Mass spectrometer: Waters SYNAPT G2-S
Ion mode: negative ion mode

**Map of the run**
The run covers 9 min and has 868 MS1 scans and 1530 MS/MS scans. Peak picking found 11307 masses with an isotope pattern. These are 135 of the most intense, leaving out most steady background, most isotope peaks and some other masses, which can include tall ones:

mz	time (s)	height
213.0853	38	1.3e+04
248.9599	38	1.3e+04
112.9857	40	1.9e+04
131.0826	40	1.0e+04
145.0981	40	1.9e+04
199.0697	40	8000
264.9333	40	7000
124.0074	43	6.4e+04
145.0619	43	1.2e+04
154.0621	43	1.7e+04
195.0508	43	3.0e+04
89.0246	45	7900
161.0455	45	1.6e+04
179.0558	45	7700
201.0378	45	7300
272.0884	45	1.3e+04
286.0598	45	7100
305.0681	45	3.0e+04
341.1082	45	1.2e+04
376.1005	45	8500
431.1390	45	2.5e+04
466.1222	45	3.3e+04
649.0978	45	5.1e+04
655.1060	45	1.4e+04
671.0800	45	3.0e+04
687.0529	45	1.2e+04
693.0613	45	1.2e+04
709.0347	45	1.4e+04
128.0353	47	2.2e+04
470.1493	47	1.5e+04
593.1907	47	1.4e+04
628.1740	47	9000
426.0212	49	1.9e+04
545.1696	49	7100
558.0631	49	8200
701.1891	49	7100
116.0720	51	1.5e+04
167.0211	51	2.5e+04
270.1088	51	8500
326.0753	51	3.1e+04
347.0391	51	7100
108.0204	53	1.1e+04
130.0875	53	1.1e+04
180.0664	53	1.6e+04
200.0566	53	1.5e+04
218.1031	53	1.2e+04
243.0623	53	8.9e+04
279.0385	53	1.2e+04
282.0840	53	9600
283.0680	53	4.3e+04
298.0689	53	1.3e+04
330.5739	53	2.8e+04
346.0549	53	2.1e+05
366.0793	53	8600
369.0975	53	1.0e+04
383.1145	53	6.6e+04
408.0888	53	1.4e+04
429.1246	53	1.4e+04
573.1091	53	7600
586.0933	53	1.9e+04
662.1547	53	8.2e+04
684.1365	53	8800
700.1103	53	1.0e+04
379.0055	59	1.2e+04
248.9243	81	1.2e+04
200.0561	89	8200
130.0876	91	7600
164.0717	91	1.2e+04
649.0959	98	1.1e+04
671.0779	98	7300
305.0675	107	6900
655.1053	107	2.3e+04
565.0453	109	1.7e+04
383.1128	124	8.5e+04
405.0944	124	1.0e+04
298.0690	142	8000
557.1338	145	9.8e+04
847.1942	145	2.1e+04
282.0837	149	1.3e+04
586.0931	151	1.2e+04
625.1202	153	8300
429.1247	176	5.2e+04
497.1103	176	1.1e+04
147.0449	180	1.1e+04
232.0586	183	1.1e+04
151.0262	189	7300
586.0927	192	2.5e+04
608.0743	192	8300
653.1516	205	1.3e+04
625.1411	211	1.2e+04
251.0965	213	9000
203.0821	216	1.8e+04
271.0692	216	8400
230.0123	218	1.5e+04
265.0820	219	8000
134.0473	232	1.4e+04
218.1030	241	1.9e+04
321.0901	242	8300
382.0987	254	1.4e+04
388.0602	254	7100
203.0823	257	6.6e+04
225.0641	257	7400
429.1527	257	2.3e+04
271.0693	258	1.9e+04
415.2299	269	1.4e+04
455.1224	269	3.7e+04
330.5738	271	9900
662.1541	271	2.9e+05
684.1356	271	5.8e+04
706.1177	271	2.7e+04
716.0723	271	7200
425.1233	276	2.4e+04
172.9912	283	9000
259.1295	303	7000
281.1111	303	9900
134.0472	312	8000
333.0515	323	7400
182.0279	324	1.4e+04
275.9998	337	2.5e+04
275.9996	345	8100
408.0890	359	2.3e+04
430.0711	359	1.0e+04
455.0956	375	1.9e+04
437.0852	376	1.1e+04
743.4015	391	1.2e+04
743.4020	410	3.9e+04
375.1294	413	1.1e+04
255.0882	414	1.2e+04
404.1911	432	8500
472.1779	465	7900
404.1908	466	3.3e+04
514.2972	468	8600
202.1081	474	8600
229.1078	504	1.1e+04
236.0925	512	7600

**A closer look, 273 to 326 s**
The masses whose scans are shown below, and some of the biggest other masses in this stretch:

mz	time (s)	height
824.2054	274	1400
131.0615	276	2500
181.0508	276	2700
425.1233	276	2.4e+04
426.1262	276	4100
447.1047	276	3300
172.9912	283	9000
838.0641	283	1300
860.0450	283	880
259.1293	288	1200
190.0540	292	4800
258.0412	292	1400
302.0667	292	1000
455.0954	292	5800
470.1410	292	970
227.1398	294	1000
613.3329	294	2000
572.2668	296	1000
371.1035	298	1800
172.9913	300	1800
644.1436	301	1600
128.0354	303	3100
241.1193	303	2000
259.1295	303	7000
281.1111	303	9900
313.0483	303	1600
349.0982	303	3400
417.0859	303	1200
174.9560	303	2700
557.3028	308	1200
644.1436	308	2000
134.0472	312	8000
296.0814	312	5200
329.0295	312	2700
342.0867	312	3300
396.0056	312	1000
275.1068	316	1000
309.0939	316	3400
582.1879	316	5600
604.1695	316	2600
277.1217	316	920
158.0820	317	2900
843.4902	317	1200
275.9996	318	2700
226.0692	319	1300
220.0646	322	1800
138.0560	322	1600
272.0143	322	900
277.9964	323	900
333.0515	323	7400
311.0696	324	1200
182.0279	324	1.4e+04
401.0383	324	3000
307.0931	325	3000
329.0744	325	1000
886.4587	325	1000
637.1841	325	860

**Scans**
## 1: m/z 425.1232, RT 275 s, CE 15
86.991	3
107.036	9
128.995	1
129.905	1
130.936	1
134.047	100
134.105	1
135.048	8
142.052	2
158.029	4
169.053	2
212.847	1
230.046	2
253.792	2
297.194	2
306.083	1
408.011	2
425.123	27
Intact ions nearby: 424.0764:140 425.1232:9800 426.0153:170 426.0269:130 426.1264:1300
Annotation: C16H21N6O6S-; most likely C16H22N6O6S as [M-H]-. No structure assigned. Confidence 0.75.
Chance of each structure for C16H22N6O6S [M-H]-:
CC(=O)NC(CCSCC1OC(n2cnc3c(N)ncnc32)C(O)C1O)C(=O)O (in silico) (0.10)
other (0.90)

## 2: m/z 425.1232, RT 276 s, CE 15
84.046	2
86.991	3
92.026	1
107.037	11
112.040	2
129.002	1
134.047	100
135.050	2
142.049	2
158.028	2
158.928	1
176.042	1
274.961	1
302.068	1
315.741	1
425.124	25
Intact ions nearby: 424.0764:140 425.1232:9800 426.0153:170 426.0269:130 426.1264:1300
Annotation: C16H21N6O6S-; most likely C16H22N6O6S as [M-H]-. No structure assigned. Confidence 0.76.
Chance of each structure for C16H22N6O6S [M-H]-:
CC(=O)NC(CCSCC1OC(n2cnc3c(N)ncnc32)C(O)C1O)C(=O)O (in silico) (0.10)
other (0.90)

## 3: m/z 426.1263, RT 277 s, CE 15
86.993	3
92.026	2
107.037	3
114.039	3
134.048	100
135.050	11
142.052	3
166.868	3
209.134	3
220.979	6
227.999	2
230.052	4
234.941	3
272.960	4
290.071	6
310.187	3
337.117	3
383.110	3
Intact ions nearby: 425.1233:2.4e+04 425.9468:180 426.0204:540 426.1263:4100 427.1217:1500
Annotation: C16H21N6O6S-; most likely C16H22N6O6S as [M-H]-. No structure assigned. What was isolated is the M+1 isotope of that ion. Confidence 0.71.

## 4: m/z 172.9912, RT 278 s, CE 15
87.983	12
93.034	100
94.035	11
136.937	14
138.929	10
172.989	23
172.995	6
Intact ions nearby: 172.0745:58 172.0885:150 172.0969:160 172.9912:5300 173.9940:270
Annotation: C6H5O4S-; most likely C6H6O4S as [M-H]-. No structure assigned. Confidence 0.92. Class: Organic sulfuric acids and derivatives.
Chance of each structure for C6H6O4S [M-H]-:
Phenylsulfate, O=S(=O)(O)Oc1ccccc1 (0.32)
O-phenolsulfonic acid, O=S(=O)(O)c1ccccc1O (0.16)
m-Phenolsulfonic acid, O=S(=O)(O)c1cccc(O)c1 (0.03)
other (0.49)

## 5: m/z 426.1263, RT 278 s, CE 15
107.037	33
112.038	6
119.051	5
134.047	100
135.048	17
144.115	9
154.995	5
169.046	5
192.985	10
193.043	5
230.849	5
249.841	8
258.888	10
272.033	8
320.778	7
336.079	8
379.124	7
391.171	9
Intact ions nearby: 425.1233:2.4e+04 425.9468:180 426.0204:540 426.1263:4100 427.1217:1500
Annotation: C16H21N6O6S-; most likely C16H22N6O6S as [M-H]-. No structure assigned. What was isolated is the M+1 isotope of that ion. Confidence 0.71.

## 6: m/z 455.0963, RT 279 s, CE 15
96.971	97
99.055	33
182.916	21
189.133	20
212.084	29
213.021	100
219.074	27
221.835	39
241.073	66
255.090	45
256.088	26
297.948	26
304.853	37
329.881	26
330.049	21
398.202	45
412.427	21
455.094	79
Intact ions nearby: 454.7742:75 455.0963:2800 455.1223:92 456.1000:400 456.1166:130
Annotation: Tentatively flavin mononucleotide, Cc1cc2nc3c(O)nc(=O)nc-3n(CC(O)C(O)C(O)COP(=O)(O)O)c2cc1C (C17H21N4O9P, [M-H]-).

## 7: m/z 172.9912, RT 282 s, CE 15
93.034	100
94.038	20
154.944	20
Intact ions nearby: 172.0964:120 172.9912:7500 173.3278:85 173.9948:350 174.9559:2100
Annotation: Phenylsulfate, O=S(=O)(O)Oc1ccccc1; C6H6O4S, [M-H]-. No standard was run. Confidence 0.91.
Chance of each structure for C6H6O4S [M-H]-:
Phenylsulfate, O=S(=O)(O)Oc1ccccc1 (0.91)
other (0.09)

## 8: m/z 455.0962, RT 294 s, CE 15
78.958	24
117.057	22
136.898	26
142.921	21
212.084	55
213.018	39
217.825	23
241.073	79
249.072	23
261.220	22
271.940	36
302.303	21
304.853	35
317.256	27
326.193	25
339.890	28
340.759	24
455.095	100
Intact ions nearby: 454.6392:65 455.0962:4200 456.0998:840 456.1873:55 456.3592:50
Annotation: Tentatively flavin mononucleotide, Cc1cc2nc3c(O)nc(=O)nc-3n(CC(O)C(O)C(O)COP(=O)(O)O)c2cc1C (C17H21N4O9P, [M-H]-).

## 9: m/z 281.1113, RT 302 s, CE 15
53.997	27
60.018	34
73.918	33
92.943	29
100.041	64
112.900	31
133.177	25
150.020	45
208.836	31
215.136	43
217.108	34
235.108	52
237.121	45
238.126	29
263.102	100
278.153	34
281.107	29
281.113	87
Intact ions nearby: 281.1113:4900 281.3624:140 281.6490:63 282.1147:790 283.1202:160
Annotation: The ion is C11H18N2NaO5-. This ion alone may not settle the call. Some main peaks are unassigned, so the spectrum may be mixed.

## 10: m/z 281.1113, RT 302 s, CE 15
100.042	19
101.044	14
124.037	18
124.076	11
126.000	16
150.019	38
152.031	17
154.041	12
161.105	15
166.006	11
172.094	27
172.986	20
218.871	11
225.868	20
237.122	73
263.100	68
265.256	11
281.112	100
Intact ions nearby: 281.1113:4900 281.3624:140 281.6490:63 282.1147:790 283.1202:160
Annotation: The ion is C11H18N2NaO5-. Confidence 0.96. Class: Carboxylic acids and derivatives. This ion alone may not settle the call.

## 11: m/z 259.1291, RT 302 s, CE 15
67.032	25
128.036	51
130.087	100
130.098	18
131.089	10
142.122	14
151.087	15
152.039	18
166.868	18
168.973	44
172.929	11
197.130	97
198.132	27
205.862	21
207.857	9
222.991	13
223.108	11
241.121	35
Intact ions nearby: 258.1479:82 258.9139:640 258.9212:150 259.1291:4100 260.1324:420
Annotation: C11H19N2O5-; most likely C11H20N2O5 as [M-H]-. No structure assigned. Confidence 0.98. Class: Carboxylic acids and derivatives.
Chance of each structure for C11H20N2O5 [M-H]-:
gamma-Glutamylleucine, CC(C)CC(NC(=O)CCC(N)C(=O)O)C(=O)O (0.27)
Glu-Leu, CC(C)CC(NC(=O)C(N)CCC(=O)O)C(=O)O (0.11)
gamma-Glu-Ile, CCC(C)C(NC(=O)CCC(N)C(=O)O)C(=O)O (0.10)
other (0.52)

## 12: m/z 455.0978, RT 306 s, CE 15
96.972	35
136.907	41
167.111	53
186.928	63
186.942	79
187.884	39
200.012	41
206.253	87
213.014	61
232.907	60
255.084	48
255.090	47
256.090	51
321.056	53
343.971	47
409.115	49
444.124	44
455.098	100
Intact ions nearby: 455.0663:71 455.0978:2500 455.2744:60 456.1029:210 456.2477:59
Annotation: Best ion formula, uncertain: C17H20N4O9P-.

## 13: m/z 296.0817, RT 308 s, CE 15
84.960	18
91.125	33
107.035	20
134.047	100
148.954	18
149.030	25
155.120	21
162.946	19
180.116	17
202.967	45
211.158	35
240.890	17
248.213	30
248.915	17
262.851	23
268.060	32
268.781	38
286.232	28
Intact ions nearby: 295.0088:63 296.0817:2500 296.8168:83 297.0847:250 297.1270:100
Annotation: [M-H]- of C11H15N5O3S; a weak lead is 5'-methylthioadenosine, CSCC1OC(n2cnc3c(N)ncnc32)C(O)C1O or something close to it. Some main peaks are unassigned, so the spectrum may be mixed.

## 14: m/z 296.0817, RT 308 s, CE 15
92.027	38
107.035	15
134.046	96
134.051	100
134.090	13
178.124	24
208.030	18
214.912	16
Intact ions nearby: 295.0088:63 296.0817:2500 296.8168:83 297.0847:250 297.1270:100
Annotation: Tentatively 5'-methylthioadenosine, CSCC1OC(n2cnc3c(N)ncnc32)C(O)C1O (C11H15N5O3S, [M-H]-). Confidence 0.66.
Chance of each structure for C11H15N5O3S [M-H]-:
5'-methylthioadenosine, CSCC1OC(n2cnc3c(N)ncnc32)C(O)C1O (0.66)
other (0.34)

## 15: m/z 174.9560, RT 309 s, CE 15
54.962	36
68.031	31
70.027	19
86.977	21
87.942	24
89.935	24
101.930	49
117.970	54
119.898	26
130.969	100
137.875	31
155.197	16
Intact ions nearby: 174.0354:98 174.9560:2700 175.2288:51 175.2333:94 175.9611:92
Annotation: Best ion formula, uncertain: CH5O6P2-. Some main peaks are unassigned, so the spectrum may be mixed.

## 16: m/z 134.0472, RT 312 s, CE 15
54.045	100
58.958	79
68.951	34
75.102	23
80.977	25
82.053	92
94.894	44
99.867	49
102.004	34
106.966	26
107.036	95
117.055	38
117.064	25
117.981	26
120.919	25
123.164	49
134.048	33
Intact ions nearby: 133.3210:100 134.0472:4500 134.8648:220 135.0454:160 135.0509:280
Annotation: Appears at about the same time as scan 13, which has this ion among its fragments, so it may be a piece formed before the scan. From this scan alone: Best ion formula, uncertain: C5H4N5-. May be an in-source fragment. Some main peaks are unassigned, so the spectrum may be mixed.

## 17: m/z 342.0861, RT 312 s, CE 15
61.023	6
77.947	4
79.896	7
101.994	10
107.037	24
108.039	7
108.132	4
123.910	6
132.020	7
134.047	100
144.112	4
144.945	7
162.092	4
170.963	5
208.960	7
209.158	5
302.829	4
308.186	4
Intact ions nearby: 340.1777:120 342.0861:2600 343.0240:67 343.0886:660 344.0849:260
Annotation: Comes out with scan 13, and together they fit one molecule, C11H15N5O3S, as [M-H]- there and [M+HCOO]- here. So this ion is probably C12H16N5O5S-.

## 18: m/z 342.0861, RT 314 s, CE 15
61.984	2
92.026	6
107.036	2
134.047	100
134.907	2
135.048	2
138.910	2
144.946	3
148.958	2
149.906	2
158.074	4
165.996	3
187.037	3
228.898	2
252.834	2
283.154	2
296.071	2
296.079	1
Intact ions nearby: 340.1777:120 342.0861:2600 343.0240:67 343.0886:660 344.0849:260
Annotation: Appears at about the same time as scan 13, and together they fit one molecule, C11H15N5O3S, as [M-H]- there and [M+HCOO]- here. So this ion is probably C12H16N5O5S-.

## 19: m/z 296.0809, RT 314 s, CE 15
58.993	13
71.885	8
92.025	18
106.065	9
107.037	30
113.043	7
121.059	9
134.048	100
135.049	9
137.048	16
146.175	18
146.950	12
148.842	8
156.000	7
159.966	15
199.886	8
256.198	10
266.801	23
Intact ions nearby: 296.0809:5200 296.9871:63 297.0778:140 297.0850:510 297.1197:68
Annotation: Likely 5'-methylthioadenosine, CSCC1OC(n2cnc3c(N)ncnc32)C(O)C1O or a close isomer (C11H15N5O3S, [M-H]-). Confidence 0.79.
Chance of each structure for C11H15N5O3S [M-H]-:
5'-methylthioadenosine, CSCC1OC(n2cnc3c(N)ncnc32)C(O)C1O (0.24)
CSC1C(O)C(CO)OC1n1cnc2c(N)ncnc21 (0.10)
CC1(n2cnc3c(N)ncnc32)OC(CO)C(O)C1S (0.07)
2-(6-aminopurin-9-yl)-5-(2-sulfanylethyl)oxolane-3,4-diol, Nc1ncnc2c1ncn2C1OC(CCS)C(O)C1O (0.04)
other (0.55)

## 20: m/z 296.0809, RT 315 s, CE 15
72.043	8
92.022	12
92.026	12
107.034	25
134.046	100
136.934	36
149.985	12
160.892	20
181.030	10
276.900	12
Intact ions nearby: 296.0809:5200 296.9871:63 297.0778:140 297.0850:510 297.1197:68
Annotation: The ion is C11H14N5O3S-. This ion alone may not settle the call.

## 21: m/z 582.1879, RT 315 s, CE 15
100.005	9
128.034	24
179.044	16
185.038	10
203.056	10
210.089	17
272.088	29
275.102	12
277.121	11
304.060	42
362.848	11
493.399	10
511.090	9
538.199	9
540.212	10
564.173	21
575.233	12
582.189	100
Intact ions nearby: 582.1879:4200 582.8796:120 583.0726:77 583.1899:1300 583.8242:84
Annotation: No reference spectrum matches. Formula: undetermined. Losses from the precursor: CO2 to 538.199.

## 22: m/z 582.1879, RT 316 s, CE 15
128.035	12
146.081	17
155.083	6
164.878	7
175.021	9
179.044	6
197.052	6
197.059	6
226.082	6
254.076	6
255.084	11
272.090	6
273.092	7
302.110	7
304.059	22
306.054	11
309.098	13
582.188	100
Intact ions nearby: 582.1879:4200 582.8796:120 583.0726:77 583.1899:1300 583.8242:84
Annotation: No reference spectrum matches. Formula: undetermined.

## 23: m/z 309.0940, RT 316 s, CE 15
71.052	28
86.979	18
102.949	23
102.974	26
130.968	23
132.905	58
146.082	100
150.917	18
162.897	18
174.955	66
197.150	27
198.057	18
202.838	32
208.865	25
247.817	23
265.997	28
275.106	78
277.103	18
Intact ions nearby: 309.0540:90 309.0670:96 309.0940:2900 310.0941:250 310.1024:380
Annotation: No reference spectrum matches. Formula: undetermined. Losses from the precursor: H2S to 275.106.

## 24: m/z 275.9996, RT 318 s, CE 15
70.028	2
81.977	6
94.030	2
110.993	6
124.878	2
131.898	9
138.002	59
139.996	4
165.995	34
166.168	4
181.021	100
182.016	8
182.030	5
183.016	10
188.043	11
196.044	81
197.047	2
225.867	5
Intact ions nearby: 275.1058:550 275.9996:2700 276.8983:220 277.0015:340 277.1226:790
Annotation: Tentatively 3-(methylthio)acetaminophen sulfate, CSc1cc(NC(C)=O)ccc1OS(=O)(=O)O (C9H11NO5S2, [M-H]-). Confidence 0.65. Class: Organic sulfuric acids and derivatives.
Chance of each structure for C9H11NO5S2 [M-H]-:
3-(methylthio)acetaminophen sulfate, CSc1cc(NC(C)=O)ccc1OS(=O)(=O)O (0.65)
other (0.35)

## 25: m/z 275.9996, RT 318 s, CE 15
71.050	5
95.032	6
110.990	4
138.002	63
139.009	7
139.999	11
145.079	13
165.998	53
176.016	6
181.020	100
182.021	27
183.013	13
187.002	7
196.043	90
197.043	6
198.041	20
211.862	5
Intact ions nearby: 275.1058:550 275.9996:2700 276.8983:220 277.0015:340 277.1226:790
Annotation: Tentatively 3-(methylthio)acetaminophen sulfate, CSc1cc(NC(C)=O)ccc1OS(=O)(=O)O (C9H11NO5S2, [M-H]-). Confidence 0.54.
Chance of each structure for C9H11NO5S2 [M-H]-:
3-(methylthio)acetaminophen sulfate, CSc1cc(NC(C)=O)ccc1OS(=O)(=O)O (0.54)
other (0.46)

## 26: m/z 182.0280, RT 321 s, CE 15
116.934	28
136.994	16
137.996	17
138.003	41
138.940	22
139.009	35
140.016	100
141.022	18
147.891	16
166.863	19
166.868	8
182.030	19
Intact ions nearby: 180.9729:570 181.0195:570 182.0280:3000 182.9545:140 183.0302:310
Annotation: Best ion formula, uncertain: C8H8NO2S-.

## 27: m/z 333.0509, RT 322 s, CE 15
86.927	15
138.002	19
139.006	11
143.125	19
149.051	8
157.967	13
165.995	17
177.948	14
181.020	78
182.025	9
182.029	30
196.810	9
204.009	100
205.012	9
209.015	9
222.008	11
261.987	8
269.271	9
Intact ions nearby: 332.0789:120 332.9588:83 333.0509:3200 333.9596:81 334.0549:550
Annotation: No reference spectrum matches. Formula: undetermined. Losses from the precursor: C5H7NO3 to 204.009.

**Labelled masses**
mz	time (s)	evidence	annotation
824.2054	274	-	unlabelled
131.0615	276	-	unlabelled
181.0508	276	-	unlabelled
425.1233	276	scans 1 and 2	probably C16H22N6O6S [M-H]-
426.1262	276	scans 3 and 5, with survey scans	probably an isotope peak of 425.1233
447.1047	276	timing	probably [M+Na-2H]- of the molecule that gives 425.1233 (C16H22N6O6S)
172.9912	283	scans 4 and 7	Phenylsulfate, C6H6O4S [M-H]-
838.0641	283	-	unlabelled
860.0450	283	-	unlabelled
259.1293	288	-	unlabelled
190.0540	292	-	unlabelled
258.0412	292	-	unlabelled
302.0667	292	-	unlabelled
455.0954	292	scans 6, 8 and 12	tentatively flavin mononucleotide, C17H21N4O9P [M-H]-
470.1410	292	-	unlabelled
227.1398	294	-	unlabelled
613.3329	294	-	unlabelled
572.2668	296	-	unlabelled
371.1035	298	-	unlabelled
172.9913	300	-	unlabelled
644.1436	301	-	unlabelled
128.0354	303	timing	probably an in-source fragment of the molecule that gives 259.1295 (C11H20N2O5)
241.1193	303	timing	probably [M-H-H2O]- of the molecule that gives 259.1295 (C11H20N2O5)
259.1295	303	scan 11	probably C11H20N2O5 [M-H]-
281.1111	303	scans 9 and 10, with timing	probably [M+Na-2H]- of the molecule that gives 259.1295 (C11H20N2O5)
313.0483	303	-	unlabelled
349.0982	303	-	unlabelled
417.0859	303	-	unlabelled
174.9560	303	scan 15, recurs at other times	tentatively CH5O6P2- (the spectrum may be mixed) (perhaps background, or a peak's tail)
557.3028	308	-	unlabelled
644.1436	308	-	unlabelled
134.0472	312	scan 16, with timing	C5H4N5-, probably an in-source fragment of the molecule that gives 296.0814 (likely 5'-methylthioadenosine or an isomer)
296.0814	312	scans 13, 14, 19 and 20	likely 5'-methylthioadenosine or an isomer, C11H15N5O3S [M-H]-
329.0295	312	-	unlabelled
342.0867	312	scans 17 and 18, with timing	probably [M+HCOO]- of the molecule that gives 296.0814 (likely 5'-methylthioadenosine or an isomer)
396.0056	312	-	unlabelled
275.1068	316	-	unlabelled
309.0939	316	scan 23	unlabelled
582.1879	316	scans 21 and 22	unlabelled
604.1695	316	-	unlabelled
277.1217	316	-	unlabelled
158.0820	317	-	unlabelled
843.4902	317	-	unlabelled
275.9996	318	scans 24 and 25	tentatively 3-(methylthio)acetaminophen sulfate, C9H11NO5S2 [M-H]-
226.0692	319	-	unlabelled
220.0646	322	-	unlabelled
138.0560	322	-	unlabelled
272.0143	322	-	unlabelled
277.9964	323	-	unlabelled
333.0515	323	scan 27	unlabelled
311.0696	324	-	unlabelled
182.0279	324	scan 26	tentatively C8H8NO2S-
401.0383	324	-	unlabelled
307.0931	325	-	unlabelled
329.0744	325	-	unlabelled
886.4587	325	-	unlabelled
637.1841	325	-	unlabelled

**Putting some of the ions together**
- At 276 s, 2 masses probably come from one molecule, C16H22N6O6S: 425.1233 [M-H]- and 447.1047 [M+Na-2H]-.
- At 303 s, 4 masses probably come from one molecule, C11H20N2O5: 259.1295 [M-H]-, 281.1111 [M+Na-2H]-, 241.1193 [M-H-H2O]- and 128.0354 fragment.
- At 312 s, 3 masses probably come from one molecule, likely 5'-methylthioadenosine or an isomer (C11H15N5O3S): 296.0814 [M-H]-, 342.0867 [M+HCOO]- and 134.0472 fragment.